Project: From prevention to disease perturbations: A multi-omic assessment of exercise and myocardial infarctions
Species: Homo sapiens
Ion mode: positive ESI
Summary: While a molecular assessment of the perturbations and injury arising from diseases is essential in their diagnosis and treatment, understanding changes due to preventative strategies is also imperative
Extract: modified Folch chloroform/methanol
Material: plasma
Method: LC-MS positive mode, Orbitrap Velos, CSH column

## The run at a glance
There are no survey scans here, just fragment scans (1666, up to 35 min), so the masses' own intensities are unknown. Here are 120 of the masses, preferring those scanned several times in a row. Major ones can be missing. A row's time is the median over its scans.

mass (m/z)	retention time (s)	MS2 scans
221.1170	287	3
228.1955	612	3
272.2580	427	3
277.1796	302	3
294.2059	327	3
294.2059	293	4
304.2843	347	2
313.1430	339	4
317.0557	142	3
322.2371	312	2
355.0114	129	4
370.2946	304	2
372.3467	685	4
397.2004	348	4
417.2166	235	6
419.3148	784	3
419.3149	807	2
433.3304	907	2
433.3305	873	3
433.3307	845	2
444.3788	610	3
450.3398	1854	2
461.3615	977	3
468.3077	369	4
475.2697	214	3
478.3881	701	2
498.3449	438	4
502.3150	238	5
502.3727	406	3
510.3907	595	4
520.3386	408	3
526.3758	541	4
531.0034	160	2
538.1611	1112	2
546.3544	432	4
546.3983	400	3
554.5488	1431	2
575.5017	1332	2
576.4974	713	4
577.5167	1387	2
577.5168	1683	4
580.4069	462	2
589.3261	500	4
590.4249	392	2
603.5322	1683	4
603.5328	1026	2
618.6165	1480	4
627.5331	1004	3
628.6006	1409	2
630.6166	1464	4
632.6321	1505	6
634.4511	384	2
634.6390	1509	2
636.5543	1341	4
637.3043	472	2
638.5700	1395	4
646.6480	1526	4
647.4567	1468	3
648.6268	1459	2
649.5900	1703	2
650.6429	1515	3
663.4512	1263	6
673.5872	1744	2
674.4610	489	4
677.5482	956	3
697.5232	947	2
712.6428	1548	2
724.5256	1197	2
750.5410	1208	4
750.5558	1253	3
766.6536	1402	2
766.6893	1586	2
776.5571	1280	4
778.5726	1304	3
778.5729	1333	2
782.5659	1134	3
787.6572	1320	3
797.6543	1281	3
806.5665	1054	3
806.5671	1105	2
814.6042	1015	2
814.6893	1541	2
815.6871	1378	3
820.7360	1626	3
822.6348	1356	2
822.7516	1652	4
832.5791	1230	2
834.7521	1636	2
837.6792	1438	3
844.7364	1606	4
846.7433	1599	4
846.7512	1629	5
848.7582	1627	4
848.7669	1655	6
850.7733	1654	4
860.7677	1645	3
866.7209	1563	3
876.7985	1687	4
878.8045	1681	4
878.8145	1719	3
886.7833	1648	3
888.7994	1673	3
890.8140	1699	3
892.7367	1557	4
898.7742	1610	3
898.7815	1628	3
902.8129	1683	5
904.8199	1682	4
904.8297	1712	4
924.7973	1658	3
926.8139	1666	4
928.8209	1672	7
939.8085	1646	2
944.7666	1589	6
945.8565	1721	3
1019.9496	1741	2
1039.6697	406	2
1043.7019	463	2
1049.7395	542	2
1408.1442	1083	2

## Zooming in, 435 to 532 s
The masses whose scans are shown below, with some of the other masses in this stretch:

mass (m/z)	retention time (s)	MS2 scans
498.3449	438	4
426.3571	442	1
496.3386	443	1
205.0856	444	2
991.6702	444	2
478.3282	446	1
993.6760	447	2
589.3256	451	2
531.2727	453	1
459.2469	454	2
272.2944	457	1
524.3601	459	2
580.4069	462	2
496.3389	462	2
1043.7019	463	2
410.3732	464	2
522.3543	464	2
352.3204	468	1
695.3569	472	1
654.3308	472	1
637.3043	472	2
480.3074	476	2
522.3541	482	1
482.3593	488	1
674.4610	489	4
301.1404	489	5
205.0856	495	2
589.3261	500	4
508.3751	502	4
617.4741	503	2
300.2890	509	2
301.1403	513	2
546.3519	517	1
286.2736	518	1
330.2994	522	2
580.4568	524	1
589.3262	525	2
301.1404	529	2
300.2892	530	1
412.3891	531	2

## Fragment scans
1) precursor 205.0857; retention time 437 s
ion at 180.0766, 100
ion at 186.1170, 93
Ion formula probably C12H13O3+. This scan alone may not settle the call.

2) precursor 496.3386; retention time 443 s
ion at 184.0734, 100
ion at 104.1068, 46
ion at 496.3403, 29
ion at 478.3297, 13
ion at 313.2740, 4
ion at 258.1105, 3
LPC 16:0, C24H50NO7P, [M+H]+; lysophosphatidylcholine by its class-specific fragments.
Assigned peaks: m/z 104.1068 C5H14NO+; m/z 184.0734 C5H15NO4P+; m/z 478.3297 C24H49NO6P+ loss of H2O; m/z 496.3403 C24H51NO7P+ (precursor)

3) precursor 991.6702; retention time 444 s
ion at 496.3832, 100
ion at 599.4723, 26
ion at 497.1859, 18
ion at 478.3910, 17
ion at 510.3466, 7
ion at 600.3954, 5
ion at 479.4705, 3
Comes out with scan 2, and together they fit one molecule, C24H50NO7P, as [M+H]+ there and [2M+H]+ here. So this ion is probably C48H101N2O14P2+.
Assigned peaks: m/z 510.3466 C25H54NO5P2+

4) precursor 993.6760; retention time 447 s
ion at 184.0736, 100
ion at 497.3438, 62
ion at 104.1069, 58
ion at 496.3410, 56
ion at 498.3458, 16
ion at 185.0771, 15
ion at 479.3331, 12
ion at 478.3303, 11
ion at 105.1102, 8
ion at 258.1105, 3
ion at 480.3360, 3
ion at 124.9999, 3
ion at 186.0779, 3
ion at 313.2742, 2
Ion formula probably C48H101N2O14P2+. What was isolated is the M+2 isotope of that ion. Confidence 0.80.

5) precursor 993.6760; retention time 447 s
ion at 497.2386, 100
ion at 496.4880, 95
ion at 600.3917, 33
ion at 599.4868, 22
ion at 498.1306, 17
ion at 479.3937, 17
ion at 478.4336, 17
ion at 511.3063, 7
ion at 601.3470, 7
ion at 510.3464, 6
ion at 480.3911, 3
Ion formula probably C48H101N2O14P2+. What was isolated is the M+2 isotope of that ion. Confidence 0.85.

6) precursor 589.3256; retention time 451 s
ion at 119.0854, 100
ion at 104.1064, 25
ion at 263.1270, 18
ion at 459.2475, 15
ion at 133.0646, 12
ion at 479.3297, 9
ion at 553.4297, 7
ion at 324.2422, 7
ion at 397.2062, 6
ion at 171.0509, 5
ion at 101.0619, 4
By mass alone: 119.0854 C9H11+, 104.1064 C5H14NO+. Commonly read as 104.1064 (choline), though other structures fit. Formula: undetermined. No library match.

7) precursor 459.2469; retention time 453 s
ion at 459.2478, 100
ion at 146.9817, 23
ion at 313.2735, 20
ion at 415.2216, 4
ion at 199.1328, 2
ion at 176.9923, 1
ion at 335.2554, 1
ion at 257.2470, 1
[M+Na]+ of C21H41O7P; a weak lead is C=COP(=O)(O)OCC(O)COC(=O)CCCCCCCCCCCCCCC or something close to it. Confidence 0.51. Class: Glycerophospholipids.
Structure candidates for C21H41O7P [M+Na]+, most likely first: C=COP(=O)(O)OCC(O)COC(=O)CCCCCCCCCCCCCCC: 0.25; CCCCCCCCCCCCCCCC(=O)OCC(O)COP1(=O)OCCO1 (in silico): 0.10; other: 0.65
Assigned peaks: m/z 146.9817 C2H5NaO4P+; m/z 199.1328 C11H19O3+; m/z 313.2735 C19H37O3+ loss of C2H4NaO4P; m/z 415.2216 C19H37NaO6P+ loss of C2H4O; m/z 459.2478 C21H41NaO7P+ (precursor)

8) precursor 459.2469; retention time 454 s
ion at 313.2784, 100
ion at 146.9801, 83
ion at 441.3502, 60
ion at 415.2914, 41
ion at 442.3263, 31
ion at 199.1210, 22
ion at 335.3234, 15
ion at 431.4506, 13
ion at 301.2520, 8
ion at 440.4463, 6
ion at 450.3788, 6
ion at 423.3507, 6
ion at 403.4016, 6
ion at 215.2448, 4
Ion formula probably C21H41NaO7P+. This scan alone may not settle the call.

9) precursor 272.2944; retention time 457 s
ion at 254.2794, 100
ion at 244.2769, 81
The ion is C17H38NO+. This scan alone may not settle the call.

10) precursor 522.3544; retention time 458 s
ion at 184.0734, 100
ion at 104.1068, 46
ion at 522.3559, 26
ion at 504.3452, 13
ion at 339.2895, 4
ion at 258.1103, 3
LPC 18:1, C26H52NO7P, [M+H]+; lysophosphatidylcholine by its class-specific fragments.
Assigned peaks: m/z 104.1068 C5H14NO+; m/z 184.0734 C5H15NO4P+; m/z 504.3452 C26H51NO6P+ loss of H2O; m/z 522.3559 C26H53NO7P+ (precursor)

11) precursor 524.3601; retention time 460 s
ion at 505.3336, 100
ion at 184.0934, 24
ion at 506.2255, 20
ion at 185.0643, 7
Ion formula probably C26H53NO7P+. What was isolated is the M+2 isotope of that ion.

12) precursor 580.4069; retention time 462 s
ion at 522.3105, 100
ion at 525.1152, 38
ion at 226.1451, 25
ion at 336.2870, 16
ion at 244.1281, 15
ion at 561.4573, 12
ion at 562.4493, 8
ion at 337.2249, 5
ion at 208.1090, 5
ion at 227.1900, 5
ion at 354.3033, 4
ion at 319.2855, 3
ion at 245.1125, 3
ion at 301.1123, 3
Ion formula probably C28H59N3O7P+. This scan alone may not settle the call. Some main peaks are unassigned, so the spectrum may be mixed.

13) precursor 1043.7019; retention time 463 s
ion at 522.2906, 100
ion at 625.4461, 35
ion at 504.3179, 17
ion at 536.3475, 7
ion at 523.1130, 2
Appears at about the same time as scan 10, and the two masses fit one molecule, C26H52NO7P, as [M+H]+ there and [2M+H]+ here. So this ion is probably C52H105N2O14P2+.

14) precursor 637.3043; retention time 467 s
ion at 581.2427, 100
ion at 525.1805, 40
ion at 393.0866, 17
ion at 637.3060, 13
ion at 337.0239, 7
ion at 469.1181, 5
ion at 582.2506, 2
Mass differences fit C4H8 to 581.2427. Tentative formulas, best first: C29H49O15+ 0.87. The first would be C29H48O15 as [M+H]+. If C29H49O15+: peaks explained: 581.2427 C25H41O15+, 525.1805 C21H33O15+, 469.1181 C17H25O15+, 393.0866 C11H21O15+. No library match.

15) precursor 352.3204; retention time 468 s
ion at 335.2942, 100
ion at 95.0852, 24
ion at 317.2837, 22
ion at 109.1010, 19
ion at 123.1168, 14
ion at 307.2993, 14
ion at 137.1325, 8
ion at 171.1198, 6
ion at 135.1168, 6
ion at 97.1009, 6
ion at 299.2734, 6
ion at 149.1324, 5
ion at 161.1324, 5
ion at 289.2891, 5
The ion is C22H42NO2+. Confidence 0.99.
Assigned peaks: m/z 95.0852 C7H11+; m/z 97.1009 C7H13+; m/z 109.1010 C8H13+; m/z 123.1168 C9H15+; m/z 135.1168 C10H15+; m/z 137.1325 C10H17+; m/z 149.1324 C11H17+; m/z 161.1324 C12H17+; m/z 289.2891 C21H37+ loss of CH5NO2; m/z 299.2734 C22H35+ loss of 2 H2O + NH3; m/z 307.2993 C21H39O+ loss of CH3NO; m/z 317.2837 C22H37O+ loss of H2O + NH3; m/z 335.2942 C22H39O2+ loss of NH3

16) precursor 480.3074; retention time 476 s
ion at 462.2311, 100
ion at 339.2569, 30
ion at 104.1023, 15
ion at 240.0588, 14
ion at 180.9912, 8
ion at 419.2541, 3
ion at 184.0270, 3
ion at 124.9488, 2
Ion formula probably C23H47NO7P+. This scan alone may not settle the call. Some main peaks are unassigned, so the spectrum may be mixed.

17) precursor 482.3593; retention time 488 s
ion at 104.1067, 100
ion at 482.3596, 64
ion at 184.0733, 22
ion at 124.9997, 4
Probably LPC O-16:0, C24H52NO6P, as [M+H]+. Confidence 0.84.
Assigned peaks: m/z 104.1067 C5H14NO+; m/z 124.9997 C2H6O4P+; m/z 184.0733 C5H15NO4P+; m/z 482.3596 C24H53NO6P+ (precursor)

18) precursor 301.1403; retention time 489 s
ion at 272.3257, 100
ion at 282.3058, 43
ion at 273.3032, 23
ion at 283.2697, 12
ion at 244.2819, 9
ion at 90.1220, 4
The ion is C16H22NaO4+. Another ion of the same compound would help confirm this. Some main peaks are unassigned, so the spectrum may be mixed.

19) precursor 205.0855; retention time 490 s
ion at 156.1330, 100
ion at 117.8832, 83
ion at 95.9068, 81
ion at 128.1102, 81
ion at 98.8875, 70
Ion formula probably C12H13O3+.

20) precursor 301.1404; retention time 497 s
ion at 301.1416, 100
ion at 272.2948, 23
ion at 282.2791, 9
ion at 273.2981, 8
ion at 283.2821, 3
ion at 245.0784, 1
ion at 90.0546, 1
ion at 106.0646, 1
The ion is C16H22NaO4+. Another ion of the same compound would help confirm this.

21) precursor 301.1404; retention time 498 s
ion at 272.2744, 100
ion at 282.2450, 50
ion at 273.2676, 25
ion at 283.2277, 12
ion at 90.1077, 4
The ion is C16H22NaO4+. Another ion of the same compound would help confirm this. Some main peaks are unassigned, so the spectrum may be mixed.

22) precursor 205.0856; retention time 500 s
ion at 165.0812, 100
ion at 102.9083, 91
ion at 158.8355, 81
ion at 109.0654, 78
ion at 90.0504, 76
The ion is C12H13O3+. This scan alone may not settle the call.

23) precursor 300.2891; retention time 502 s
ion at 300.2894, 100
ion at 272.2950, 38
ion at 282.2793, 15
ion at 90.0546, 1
C18H38NO2+; most likely C18H37NO2 as [M+H]+. No structure assigned. Confidence 0.77.
Assigned peaks: m/z 272.2950 C17H38NO+ loss of CO; m/z 282.2793 C18H36NO+ loss of H2O; m/z 300.2894 C18H38NO2+ (precursor)

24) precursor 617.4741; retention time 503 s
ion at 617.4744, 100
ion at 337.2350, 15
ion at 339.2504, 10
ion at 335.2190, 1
Ion formula probably C36H66NaO6+. Confidence 0.68.
Assigned peaks: m/z 335.2190 C18H32NaO4+; m/z 337.2350 C18H34NaO4+; m/z 339.2504 C18H36NaO4+; m/z 617.4744 C36H66NaO6+ (precursor)

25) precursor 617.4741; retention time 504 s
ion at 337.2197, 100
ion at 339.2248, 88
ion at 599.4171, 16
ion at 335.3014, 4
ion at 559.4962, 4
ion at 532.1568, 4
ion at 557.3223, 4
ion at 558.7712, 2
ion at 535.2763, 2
Ion formula probably C36H66NaO6+. This scan alone may not settle the call.

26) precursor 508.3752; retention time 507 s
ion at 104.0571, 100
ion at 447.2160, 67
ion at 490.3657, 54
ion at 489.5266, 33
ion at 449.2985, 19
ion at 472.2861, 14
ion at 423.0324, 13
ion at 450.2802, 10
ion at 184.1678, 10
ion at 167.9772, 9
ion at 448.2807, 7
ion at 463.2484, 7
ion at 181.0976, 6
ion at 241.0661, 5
Ion formula probably C26H55NO6P+. This scan alone may not settle the call. Some main peaks are unassigned, so the spectrum may be mixed.

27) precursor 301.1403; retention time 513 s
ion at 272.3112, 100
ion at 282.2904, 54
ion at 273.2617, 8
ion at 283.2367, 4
Ion formula probably C16H22NaO4+. Some main peaks are unassigned, so the spectrum may be mixed.

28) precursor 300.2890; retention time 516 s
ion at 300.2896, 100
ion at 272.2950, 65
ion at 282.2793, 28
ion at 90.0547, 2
C18H38NO2+; most likely C18H37NO2 as [M+H]+. No structure assigned. Confidence 0.77.
Assigned peaks: m/z 272.2950 C17H38NO+ loss of CO; m/z 282.2793 C18H36NO+ loss of H2O; m/z 300.2896 C18H38NO2+ (precursor)

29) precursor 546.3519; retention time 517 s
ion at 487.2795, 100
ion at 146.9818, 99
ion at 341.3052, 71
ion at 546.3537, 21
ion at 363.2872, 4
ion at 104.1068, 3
Probably LPC 18:0, C26H54NO7P, as [M+Na]+. Confidence 0.74.
Assigned peaks: m/z 146.9818 C2H5NaO4P+; m/z 341.3052 C21H41O3+; m/z 487.2795 C23H45NaO7P+ loss of C3H9N; m/z 546.3537 C26H54NNaO7P+ (precursor)

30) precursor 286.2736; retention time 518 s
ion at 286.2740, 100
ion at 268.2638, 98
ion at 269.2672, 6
C17H36NO2+; most likely C17H35NO2 as [M+H]+. No structure assigned. Confidence 0.91.
Assigned peaks: m/z 268.2638 C17H34NO+ loss of H2O; m/z 286.2740 C17H36NO2+ (precursor)

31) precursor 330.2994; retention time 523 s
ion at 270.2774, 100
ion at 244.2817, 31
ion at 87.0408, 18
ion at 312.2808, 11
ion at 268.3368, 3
The ion is C19H40NO3+. This scan alone may not settle the call.

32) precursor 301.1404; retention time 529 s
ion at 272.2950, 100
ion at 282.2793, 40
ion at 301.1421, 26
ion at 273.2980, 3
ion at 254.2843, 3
The ion is C16H22NaO4+. Another ion of the same compound would help confirm this.

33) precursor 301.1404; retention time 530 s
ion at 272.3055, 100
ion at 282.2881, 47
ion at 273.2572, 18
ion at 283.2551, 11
Ion formula probably C16H22NaO4+. Some main peaks are unassigned, so the spectrum may be mixed.

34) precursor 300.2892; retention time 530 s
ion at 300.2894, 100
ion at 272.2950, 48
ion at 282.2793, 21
C18H38NO2+; most likely C18H37NO2 as [M+H]+. No structure assigned. Confidence 0.84.
Assigned peaks: m/z 272.2950 C17H38NO+ loss of CO; m/z 282.2793 C18H36NO+ loss of H2O; m/z 300.2894 C18H38NO2+ (precursor)

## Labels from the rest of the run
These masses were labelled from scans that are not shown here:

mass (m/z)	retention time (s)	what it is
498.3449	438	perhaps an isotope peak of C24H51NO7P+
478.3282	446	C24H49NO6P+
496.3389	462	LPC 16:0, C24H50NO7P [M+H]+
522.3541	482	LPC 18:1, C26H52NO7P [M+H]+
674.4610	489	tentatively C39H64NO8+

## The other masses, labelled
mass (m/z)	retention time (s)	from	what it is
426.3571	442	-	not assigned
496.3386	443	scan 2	LPC 16:0, C24H50NO7P [M+H]+
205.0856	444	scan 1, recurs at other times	tentatively C12H13O3+ (perhaps background, or a peak's tail)
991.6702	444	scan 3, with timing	probably [2M+H]+ of the molecule that gives 496.3386 (LPC 16:0)
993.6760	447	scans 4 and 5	perhaps an isotope peak of C48H101N2O14P2+
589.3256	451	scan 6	not assigned
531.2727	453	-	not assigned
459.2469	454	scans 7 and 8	tentatively C=COP(=O)(O)OCC(O)COC(=O)CCCCCCCCCCCCCCC or an isomer, C21H41O7P [M+Na]+
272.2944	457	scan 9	probably C17H38NO+
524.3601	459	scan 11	perhaps an isotope peak of C26H53NO7P+
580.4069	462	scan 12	tentatively C28H59N3O7P+ (the spectrum may be mixed)
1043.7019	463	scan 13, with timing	probably [2M+H]+ of the molecule that gives 522.3543 (LPC 18:1)
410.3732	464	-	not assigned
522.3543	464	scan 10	LPC 18:1, C26H52NO7P [M+H]+
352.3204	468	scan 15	C22H42NO2+
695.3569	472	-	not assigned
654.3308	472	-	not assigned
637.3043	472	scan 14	not assigned
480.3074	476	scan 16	tentatively C23H47NO7P+ (the spectrum may be mixed)
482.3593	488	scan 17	likely LPC O-16:0, C24H52NO6P [M+H]+
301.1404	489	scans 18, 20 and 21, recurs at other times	probably C16H22NaO4+ (the spectrum may be mixed) (perhaps background, or a peak's tail)
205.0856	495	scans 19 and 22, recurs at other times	tentatively C12H13O3+ (perhaps background, or a peak's tail)
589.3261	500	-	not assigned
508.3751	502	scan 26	tentatively C26H55NO6P+ (the spectrum may be mixed)
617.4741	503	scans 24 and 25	tentatively C36H66NaO6+
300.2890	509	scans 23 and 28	probably C18H37NO2 [M+H]+
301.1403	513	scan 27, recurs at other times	tentatively C16H22NaO4+ (the spectrum may be mixed) (perhaps background, or a peak's tail)
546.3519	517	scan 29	likely LPC 18:0, C26H54NO7P [M+Na]+
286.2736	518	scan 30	probably C17H35NO2 [M+H]+
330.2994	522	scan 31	probably C19H40NO3+
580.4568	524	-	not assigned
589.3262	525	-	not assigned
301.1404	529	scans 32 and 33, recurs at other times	probably C16H22NaO4+ (perhaps background, or a peak's tail)
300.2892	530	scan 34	probably C18H37NO2 [M+H]+
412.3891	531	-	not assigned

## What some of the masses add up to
- At 443 s, 2 masses probably come from one molecule, LPC 16:0 (C24H50NO7P): 496.3386 [M+H]+ and 991.6702 [2M+H]+.
- At 464 s, 2 masses probably come from one molecule, LPC 18:1 (C26H52NO7P): 522.3543 [M+H]+ and 1043.7019 [2M+H]+.